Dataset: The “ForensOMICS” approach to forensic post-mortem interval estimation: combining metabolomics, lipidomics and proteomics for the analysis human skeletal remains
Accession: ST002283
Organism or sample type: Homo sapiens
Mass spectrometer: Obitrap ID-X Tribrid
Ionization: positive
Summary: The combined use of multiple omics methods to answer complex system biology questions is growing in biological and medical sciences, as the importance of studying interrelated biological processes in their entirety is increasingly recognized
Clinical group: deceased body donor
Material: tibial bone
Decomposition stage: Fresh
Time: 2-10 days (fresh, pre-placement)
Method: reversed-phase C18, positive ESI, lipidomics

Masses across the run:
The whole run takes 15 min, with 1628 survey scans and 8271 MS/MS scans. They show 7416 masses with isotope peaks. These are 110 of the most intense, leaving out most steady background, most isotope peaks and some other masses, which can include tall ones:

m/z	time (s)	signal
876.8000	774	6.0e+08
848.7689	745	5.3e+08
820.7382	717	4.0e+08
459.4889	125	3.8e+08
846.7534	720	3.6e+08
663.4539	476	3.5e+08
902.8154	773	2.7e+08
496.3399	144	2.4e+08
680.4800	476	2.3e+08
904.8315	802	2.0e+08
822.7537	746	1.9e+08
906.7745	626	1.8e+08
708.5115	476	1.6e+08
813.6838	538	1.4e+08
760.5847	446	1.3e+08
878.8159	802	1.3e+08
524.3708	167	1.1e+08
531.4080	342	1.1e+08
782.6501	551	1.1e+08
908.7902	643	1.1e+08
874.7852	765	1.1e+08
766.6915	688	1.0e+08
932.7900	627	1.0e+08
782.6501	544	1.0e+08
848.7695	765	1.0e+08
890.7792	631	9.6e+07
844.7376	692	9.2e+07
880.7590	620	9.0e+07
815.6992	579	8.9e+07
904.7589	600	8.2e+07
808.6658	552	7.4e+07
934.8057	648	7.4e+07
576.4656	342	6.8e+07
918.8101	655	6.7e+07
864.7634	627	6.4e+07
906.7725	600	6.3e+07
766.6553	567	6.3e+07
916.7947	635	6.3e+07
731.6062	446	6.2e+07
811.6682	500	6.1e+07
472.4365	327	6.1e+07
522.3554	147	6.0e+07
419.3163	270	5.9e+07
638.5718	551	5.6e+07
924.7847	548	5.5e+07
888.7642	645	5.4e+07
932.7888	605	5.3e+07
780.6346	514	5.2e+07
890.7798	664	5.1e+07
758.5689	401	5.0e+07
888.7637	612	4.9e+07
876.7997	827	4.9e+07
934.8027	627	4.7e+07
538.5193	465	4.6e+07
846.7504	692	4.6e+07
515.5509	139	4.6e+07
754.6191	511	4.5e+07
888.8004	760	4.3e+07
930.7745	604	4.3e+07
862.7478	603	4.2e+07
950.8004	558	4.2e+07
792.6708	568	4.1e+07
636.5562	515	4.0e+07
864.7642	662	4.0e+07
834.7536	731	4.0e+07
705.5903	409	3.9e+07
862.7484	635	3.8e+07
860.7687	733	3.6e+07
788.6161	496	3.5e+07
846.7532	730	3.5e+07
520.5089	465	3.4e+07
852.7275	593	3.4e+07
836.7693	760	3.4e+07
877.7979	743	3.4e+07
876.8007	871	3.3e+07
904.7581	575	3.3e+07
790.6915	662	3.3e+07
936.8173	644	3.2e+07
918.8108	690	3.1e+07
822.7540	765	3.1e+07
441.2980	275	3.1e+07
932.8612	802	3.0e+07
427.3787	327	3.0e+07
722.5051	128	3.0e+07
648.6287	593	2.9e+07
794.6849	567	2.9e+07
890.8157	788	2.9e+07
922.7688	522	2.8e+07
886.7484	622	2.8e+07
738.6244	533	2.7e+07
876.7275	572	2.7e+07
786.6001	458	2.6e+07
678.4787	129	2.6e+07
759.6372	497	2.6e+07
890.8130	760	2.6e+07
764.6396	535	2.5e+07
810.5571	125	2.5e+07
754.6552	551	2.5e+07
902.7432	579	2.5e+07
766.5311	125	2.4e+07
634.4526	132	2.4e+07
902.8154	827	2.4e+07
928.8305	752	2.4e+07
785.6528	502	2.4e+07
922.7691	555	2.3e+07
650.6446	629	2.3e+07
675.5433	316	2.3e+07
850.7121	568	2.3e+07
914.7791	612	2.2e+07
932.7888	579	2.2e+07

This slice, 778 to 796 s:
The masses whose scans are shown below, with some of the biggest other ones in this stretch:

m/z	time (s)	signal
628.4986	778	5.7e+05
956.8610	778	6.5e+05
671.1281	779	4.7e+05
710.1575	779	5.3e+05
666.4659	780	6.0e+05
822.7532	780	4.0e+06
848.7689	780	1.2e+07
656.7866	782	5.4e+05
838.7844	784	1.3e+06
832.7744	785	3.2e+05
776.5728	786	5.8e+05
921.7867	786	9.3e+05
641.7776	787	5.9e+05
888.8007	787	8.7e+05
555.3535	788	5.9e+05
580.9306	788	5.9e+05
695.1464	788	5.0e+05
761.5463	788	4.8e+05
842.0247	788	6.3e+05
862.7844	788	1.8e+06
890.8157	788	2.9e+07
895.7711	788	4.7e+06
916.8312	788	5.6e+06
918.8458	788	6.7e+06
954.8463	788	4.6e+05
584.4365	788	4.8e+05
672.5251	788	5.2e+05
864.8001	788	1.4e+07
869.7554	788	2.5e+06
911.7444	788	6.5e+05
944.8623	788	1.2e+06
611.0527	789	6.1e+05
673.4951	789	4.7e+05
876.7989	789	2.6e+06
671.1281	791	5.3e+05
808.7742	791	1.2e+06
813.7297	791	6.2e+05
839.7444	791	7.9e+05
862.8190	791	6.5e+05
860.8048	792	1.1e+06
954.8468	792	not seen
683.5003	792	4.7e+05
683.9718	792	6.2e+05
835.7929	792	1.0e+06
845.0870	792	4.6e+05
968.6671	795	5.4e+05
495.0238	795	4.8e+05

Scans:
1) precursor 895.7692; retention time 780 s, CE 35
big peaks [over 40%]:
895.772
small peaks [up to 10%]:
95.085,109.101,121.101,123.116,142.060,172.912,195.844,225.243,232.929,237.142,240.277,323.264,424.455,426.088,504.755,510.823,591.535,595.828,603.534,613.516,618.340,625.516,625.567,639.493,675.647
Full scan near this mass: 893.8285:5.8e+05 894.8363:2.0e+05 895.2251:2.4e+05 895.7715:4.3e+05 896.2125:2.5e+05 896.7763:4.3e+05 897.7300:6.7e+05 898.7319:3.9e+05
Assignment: Tentative composition C56H104NaO6+.
Annotated peaks:
- 95.085 C7H11+
- 109.101 C8H13+
- 121.101 C9H13+
- 123.116 C9H15+
- 591.535 C38H71O4+
- 603.534 C39H71O4+
- 625.516 C39H70NaO4+
- 639.493 C39H68NaO5+
- 895.772 C56H104NaO6+ (precursor)

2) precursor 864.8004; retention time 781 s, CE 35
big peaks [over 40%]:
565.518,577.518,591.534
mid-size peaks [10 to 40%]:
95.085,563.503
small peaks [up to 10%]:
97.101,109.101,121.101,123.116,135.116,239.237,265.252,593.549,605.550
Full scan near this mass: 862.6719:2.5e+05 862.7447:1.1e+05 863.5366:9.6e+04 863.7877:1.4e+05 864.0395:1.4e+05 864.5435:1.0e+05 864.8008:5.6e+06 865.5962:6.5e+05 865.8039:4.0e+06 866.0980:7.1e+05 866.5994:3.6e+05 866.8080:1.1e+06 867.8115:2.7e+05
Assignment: Lipid: TG 51:1 (C54H102O6, [M+NH4]+).
Annotated peaks:
- 95.085 C7H11+
- 97.101 C7H13+
- 109.101 C8H13+
- 563.503 C36H67O4+
- 565.518 C36H69O4+
- 577.518 C37H69O4+
- 591.534 C38H71O4+
- 605.550 C39H73O4+

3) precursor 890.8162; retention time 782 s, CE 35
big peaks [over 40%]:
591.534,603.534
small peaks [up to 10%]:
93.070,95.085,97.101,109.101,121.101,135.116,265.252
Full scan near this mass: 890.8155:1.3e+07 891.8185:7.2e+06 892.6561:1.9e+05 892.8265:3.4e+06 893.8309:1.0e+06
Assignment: Comes out with scan 1, and the two masses fit one molecule, C56H104O6, as [M+Na]+ there and [M+NH4]+ here. triacylglycerol; TG 53:2; C56H104O6; [M+NH4]+.
Annotated peaks:
- 95.085 C7H11+
- 591.534 C38H71O4+
- 603.534 C39H71O4+

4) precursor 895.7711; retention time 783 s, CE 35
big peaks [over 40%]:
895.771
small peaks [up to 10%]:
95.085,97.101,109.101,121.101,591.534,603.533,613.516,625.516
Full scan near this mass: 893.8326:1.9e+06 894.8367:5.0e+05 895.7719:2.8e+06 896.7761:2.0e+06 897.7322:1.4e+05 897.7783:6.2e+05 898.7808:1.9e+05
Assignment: Comes out with scan 3, and together they fit one molecule, C56H104O6, as [M+NH4]+ there and [M+Na]+ here. So this ion is probably C56H104NaO6+.
Annotated peaks:
- 95.085 C7H11+
- 97.101 C7H13+
- 109.101 C8H13+
- 121.101 C9H13+
- 591.534 C38H71O4+
- 625.516 C39H70NaO4+
- 895.771 C56H104NaO6+ (precursor)

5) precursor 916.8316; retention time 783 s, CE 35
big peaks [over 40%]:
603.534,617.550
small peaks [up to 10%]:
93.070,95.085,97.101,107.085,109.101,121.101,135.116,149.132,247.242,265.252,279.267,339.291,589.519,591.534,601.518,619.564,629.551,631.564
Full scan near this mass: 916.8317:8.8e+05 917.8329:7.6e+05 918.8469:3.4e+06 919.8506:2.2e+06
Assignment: [M+NH4]+ of TG 55:3, C58H106O6 (rule-based lipid annotation).
Annotated peaks:
- 95.085 C7H11+
- 97.101 C7H13+
- 109.101 C8H13+
- 121.101 C9H13+
- 135.116 C10H15+
- 265.252 C18H33O+
- 589.519 C38H69O4+
- 601.518 C39H69O4+
- 603.534 C39H71O4+
- 617.550 C40H73O4+
- 619.564 C40H75O4+

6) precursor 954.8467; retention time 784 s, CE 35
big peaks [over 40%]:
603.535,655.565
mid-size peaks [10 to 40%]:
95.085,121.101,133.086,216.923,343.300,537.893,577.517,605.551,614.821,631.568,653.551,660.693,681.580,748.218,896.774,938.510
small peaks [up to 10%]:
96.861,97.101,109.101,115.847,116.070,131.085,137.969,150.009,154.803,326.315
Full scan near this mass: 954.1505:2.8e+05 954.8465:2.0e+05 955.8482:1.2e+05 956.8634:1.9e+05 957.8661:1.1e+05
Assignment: Composition C61H112NO6+; not identified further. Likely class: Glycerolipids.
Annotated peaks:
- 95.085 C7H11+
- 97.101 C7H13+
- 109.101 C8H13+
- 121.101 C9H13+
- 131.085 C10H11+
- 343.300 C24H39O+
- 577.517 C37H69O4+
- 603.535 C39H71O4+
- 653.551 C43H73O4+
- 655.565 C43H75O4+
- 681.580 C45H77O4+

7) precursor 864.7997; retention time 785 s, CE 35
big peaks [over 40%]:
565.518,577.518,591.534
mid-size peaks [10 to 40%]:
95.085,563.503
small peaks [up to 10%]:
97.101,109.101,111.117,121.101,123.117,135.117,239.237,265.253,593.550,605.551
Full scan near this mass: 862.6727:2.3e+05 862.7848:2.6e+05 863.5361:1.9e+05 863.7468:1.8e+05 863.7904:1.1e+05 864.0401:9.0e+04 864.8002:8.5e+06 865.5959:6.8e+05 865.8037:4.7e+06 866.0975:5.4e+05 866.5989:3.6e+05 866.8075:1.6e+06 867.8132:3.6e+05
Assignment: Level 3: TG 51:1 | C54H102O6 | [M+NH4]+.
Annotated peaks:
- 95.085 C7H11+
- 97.101 C7H13+
- 109.101 C8H13+
- 563.503 C36H67O4+
- 565.518 C36H69O4+
- 577.518 C37H69O4+
- 591.534 C38H71O4+
- 605.551 C39H73O4+

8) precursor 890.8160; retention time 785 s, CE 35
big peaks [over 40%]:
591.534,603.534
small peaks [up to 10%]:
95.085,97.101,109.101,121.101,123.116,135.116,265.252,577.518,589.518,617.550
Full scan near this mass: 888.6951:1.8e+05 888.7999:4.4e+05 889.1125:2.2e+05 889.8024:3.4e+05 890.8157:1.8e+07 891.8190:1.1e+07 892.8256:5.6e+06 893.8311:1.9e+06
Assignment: Elutes with scan 1, and the two masses fit one molecule, C56H104O6, as [M+Na]+ there and [M+NH4]+ here. triacylglycerol; TG 53:2; C56H104O6; [M+NH4]+.
Annotated peaks:
- 95.085 C7H11+
- 109.101 C8H13+
- 265.252 C18H33O+
- 577.518 C37H69O4+
- 591.534 C38H71O4+
- 603.534 C39H71O4+
- 617.550 C40H73O4+

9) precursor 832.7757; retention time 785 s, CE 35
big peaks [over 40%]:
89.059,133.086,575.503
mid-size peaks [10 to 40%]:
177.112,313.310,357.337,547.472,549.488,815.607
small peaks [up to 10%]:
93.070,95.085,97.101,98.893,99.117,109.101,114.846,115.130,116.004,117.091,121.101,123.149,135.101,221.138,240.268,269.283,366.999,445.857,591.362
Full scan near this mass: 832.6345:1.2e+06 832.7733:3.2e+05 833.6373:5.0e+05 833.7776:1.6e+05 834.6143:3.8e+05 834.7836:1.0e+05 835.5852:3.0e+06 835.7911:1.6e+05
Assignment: C53H102NO5+; most likely C53H98O5 as [M+NH4]+. No structure assigned. Likely class: Glycerolipids.
Annotated peaks:
- 95.085 C7H11+
- 97.101 C7H13+
- 117.091 C6H13O2+
- 121.101 C9H13+
- 240.268 C16H34N+
- 269.283 C18H37O+
- 313.310 C20H41O2+
- 357.337 C22H45O3+
- 547.472 C35H63O4+
- 549.488 C35H65O4+
- 575.503 C37H67O4+

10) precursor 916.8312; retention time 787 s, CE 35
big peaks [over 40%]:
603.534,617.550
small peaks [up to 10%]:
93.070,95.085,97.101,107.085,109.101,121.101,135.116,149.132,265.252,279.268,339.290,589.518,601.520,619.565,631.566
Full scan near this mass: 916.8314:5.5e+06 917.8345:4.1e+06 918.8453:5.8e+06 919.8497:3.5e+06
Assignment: Lipid: TG 55:3 (C58H106O6, [M+NH4]+).
Annotated peaks:
- 95.085 C7H11+
- 97.101 C7H13+
- 109.101 C8H13+
- 121.101 C9H13+
- 135.116 C10H15+
- 265.252 C18H33O+
- 589.518 C38H69O4+
- 603.534 C39H71O4+
- 617.550 C40H73O4+
- 631.566 C41H75O4+

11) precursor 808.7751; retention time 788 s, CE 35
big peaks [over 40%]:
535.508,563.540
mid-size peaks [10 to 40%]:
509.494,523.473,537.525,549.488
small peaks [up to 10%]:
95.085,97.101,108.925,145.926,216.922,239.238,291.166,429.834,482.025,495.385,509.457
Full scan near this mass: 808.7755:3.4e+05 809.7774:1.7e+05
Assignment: Tentative composition C51H102NO5+.
Annotated peaks:
- 95.085 C7H11+
- 97.101 C7H13+
- 509.457 C32H61O4+
- 509.494 C33H65O3+
- 523.473 C33H63O4+
- 535.508 C35H67O3+
- 537.525 C35H69O3+
- 563.540 C37H71O3+

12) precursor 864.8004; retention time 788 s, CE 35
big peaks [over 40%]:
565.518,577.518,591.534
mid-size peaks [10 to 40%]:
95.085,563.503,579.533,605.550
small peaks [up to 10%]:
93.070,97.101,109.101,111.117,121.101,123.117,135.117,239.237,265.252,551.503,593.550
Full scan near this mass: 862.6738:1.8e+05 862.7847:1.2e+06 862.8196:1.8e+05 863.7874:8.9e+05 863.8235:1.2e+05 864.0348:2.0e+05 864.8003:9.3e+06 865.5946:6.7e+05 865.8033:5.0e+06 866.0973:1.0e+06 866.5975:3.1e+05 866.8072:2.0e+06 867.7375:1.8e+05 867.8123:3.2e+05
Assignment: [M+NH4]+ of TG 51:1, C54H102O6 (rule-based lipid annotation). Only the total of carbons and double bonds is known.
Annotated peaks:
- 95.085 C7H11+
- 97.101 C7H13+
- 109.101 C8H13+
- 121.101 C9H13+
- 551.503 C35H67O4+
- 563.503 C36H67O4+
- 565.518 C36H69O4+
- 577.518 C37H69O4+
- 579.533 C37H71O4+
- 591.534 C38H71O4+
- 605.550 C39H73O4+

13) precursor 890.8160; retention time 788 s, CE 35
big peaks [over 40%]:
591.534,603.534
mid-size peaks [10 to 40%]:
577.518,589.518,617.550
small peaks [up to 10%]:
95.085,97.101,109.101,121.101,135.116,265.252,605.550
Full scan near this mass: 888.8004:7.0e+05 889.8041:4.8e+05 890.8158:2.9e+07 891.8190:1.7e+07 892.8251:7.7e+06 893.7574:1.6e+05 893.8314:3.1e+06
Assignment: Comes out with scan 1, and together they fit one molecule, C56H104O6, as [M+Na]+ there and [M+NH4]+ here. Lipid: TG 53:2 (C56H104O6, [M+NH4]+).
Annotated peaks:
- 95.085 C7H11+
- 109.101 C8H13+
- 121.101 C9H13+
- 265.252 C18H33O+
- 577.518 C37H69O4+
- 589.518 C38H69O4+
- 591.534 C38H71O4+
- 603.534 C39H71O4+
- 605.550 C39H73O4+
- 617.550 C40H73O4+

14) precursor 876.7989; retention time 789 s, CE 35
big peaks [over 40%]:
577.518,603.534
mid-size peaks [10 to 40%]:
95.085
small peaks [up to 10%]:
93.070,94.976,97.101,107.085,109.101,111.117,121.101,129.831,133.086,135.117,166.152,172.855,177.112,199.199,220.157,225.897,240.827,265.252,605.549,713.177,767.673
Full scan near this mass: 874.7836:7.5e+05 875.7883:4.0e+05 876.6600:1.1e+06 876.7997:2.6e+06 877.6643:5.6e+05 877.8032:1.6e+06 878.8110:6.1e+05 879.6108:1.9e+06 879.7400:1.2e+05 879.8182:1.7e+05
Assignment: Lipid: TG 52:2 (C55H102O6, [M+NH4]+).
Annotated peaks:
- 95.085 C7H11+
- 97.101 C7H13+
- 109.101 C8H13+
- 121.101 C9H13+
- 135.117 C10H15+
- 265.252 C18H33O+
- 577.518 C37H69O4+
- 603.534 C39H71O4+
- 605.549 C39H73O4+

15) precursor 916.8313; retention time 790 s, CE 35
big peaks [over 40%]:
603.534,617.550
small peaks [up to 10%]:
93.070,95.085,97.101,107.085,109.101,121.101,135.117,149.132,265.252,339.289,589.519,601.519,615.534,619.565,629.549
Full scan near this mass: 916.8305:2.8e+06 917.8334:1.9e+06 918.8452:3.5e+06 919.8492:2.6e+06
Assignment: Level 3: TG 55:3 | C58H106O6 | [M+NH4]+.
Annotated peaks:
- 95.085 C7H11+
- 109.101 C8H13+
- 121.101 C9H13+
- 135.117 C10H15+
- 265.252 C18H33O+
- 603.534 C39H71O4+
- 617.550 C40H73O4+
- 619.565 C40H75O4+

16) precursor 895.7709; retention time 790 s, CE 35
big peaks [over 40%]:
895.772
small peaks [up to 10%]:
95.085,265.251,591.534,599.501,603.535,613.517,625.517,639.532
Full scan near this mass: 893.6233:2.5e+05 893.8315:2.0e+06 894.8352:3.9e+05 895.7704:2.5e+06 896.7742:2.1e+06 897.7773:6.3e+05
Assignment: Comes out with scan 3, and the two masses fit one molecule, C56H104O6, as [M+NH4]+ there and [M+Na]+ here. The ion is then C56H104NaO6+.
Annotated peaks:
- 95.085 C7H11+
- 265.251 C18H33O+
- 591.534 C38H71O4+
- 603.535 C39H71O4+
- 625.517 C39H70NaO4+
- 639.532 C40H72NaO4+
- 895.772 C56H104NaO6+ (precursor)

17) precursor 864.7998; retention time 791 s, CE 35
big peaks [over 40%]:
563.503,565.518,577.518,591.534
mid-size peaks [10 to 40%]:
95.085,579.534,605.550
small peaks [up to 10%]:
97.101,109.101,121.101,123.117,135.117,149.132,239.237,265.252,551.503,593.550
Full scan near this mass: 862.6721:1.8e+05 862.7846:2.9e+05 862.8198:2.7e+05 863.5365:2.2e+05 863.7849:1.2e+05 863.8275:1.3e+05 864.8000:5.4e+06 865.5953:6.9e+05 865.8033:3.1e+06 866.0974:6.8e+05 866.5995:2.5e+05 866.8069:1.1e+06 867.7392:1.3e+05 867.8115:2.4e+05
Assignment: [M+NH4]+ of TG 51:1, C54H102O6 (rule-based lipid annotation).
Annotated peaks:
- 95.085 C7H11+
- 97.101 C7H13+
- 109.101 C8H13+
- 121.101 C9H13+
- 265.252 C18H33O+
- 551.503 C35H67O4+
- 563.503 C36H67O4+
- 565.518 C36H69O4+
- 577.518 C37H69O4+
- 579.534 C37H71O4+
- 591.534 C38H71O4+
- 605.550 C39H73O4+

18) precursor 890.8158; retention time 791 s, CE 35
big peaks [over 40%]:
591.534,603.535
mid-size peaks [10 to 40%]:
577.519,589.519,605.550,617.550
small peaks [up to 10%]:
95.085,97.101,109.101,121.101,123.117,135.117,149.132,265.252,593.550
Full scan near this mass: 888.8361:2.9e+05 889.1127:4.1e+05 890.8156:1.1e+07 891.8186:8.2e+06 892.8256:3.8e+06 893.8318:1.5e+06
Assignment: Comes out with scan 1, and together they fit one molecule, C56H104O6, as [M+Na]+ there and [M+NH4]+ here. Lipid: TG 53:2 (C56H104O6, [M+NH4]+).
Annotated peaks:
- 95.085 C7H11+
- 109.101 C8H13+
- 121.101 C9H13+
- 135.117 C10H15+
- 265.252 C18H33O+
- 577.519 C37H69O4+
- 589.519 C38H69O4+
- 591.534 C38H71O4+
- 603.535 C39H71O4+
- 605.550 C39H73O4+
- 617.550 C40H73O4+

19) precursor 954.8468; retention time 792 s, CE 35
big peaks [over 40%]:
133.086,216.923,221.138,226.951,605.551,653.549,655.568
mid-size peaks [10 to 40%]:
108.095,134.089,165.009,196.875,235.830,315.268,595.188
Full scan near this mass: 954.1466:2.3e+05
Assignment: Lipid: TG 58:5 (C61H108O6, [M+NH4]+).
Annotated peaks:
- 315.268 C22H35O+
- 605.551 C39H73O4+
- 653.549 C43H73O4+

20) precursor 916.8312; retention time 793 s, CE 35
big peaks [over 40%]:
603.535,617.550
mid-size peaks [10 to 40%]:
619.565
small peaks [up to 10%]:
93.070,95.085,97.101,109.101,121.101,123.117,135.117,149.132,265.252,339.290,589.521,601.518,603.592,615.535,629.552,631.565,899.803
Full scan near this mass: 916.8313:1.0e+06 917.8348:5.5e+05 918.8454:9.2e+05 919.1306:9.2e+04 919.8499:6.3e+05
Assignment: [M+NH4]+ of TG 55:3, C58H106O6 (rule-based lipid annotation).
Annotated peaks:
- 95.085 C7H11+
- 109.101 C8H13+
- 121.101 C9H13+
- 135.117 C10H15+
- 265.252 C18H33O+
- 601.518 C39H69O4+
- 603.535 C39H71O4+
- 615.535 C40H71O4+
- 617.550 C40H73O4+
- 619.565 C40H75O4+

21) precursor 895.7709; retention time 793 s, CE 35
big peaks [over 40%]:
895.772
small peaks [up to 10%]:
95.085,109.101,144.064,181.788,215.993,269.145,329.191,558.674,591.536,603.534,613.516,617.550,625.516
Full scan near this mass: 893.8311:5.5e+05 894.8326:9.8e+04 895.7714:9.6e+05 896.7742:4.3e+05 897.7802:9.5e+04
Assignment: Elutes with scan 3, and the two masses fit one molecule, C56H104O6, as [M+NH4]+ there and [M+Na]+ here. So this ion is probably C56H104NaO6+.
Annotated peaks:
- 95.085 C7H11+
- 109.101 C8H13+
- 603.534 C39H71O4+
- 617.550 C40H73O4+
- 625.516 C39H70NaO4+
- 895.772 C56H104NaO6+ (precursor)

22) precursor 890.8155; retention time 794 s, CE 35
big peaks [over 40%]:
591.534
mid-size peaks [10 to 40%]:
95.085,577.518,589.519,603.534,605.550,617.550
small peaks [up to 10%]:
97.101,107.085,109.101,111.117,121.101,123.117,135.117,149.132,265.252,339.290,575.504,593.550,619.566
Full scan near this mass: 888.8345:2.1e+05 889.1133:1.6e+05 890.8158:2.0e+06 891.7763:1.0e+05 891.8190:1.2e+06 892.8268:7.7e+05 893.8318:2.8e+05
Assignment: This mass peaks at the same time as that of scan 1, and together they fit one molecule, C56H104O6, as [M+Na]+ there and [M+NH4]+ here. Lipid: TG 53:2 (C56H104O6, [M+NH4]+).
Annotated peaks:
- 95.085 C7H11+
- 109.101 C8H13+
- 121.101 C9H13+
- 135.117 C10H15+
- 265.252 C18H33O+
- 577.518 C37H69O4+
- 589.519 C38H69O4+
- 591.534 C38H71O4+
- 593.550 C38H73O4+
- 603.534 C39H71O4+
- 605.550 C39H73O4+
- 617.550 C40H73O4+

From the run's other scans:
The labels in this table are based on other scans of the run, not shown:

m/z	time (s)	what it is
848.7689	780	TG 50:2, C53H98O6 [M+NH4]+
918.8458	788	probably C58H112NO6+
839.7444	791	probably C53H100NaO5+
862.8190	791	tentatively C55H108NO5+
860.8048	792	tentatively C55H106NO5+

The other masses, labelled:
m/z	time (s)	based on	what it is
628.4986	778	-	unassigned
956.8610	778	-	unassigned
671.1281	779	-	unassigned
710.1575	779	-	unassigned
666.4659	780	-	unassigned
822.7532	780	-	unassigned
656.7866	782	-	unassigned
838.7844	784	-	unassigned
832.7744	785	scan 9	probably C53H98O5 [M+NH4]+
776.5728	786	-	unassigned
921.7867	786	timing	probably [M+Na]+ of the molecule that gives 916.8312 (TG 55:3)
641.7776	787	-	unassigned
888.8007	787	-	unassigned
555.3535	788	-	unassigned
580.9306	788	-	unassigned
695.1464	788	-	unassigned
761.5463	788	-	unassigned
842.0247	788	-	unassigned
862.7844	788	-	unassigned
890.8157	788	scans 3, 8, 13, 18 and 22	TG 53:2, C56H104O6 [M+NH4]+
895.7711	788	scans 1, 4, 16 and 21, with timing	probably [M+Na]+ of the molecule that gives 890.8157 (TG 53:2)
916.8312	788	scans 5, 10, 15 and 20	TG 55:3, C58H106O6 [M+NH4]+
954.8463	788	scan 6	C61H112NO6+
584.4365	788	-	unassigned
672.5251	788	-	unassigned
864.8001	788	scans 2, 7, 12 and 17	TG 51:1, C54H102O6 [M+NH4]+
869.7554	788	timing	probably [M+Na]+ of the molecule that gives 864.8001 (TG 51:1)
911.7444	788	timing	probably [M+K]+ of the molecule that gives 890.8157 (TG 53:2)
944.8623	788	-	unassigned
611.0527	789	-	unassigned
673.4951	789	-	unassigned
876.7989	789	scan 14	TG 52:2, C55H102O6 [M+NH4]+
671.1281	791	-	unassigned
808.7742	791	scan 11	tentatively C51H102NO5+
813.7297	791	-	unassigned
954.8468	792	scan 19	TG 58:5, C61H108O6 [M+NH4]+ (not in the survey scan, so doubtful)
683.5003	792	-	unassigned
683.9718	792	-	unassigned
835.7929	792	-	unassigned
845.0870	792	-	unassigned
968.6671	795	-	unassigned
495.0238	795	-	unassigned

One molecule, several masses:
- At 788 s, 3 masses probably come from one molecule, TG 53:2 (C56H104O6): 890.8157 [M+NH4]+, 895.7711 [M+Na]+ and 911.7444 [M+K]+.
- At 788 s, 2 masses probably come from one molecule, TG 55:3 (C58H106O6): 916.8312 [M+NH4]+ and 921.7867 [M+Na]+.
- At 788 s, 2 masses probably come from one molecule, TG 51:1 (C54H102O6): 864.8001 [M+NH4]+ and 869.7554 [M+Na]+.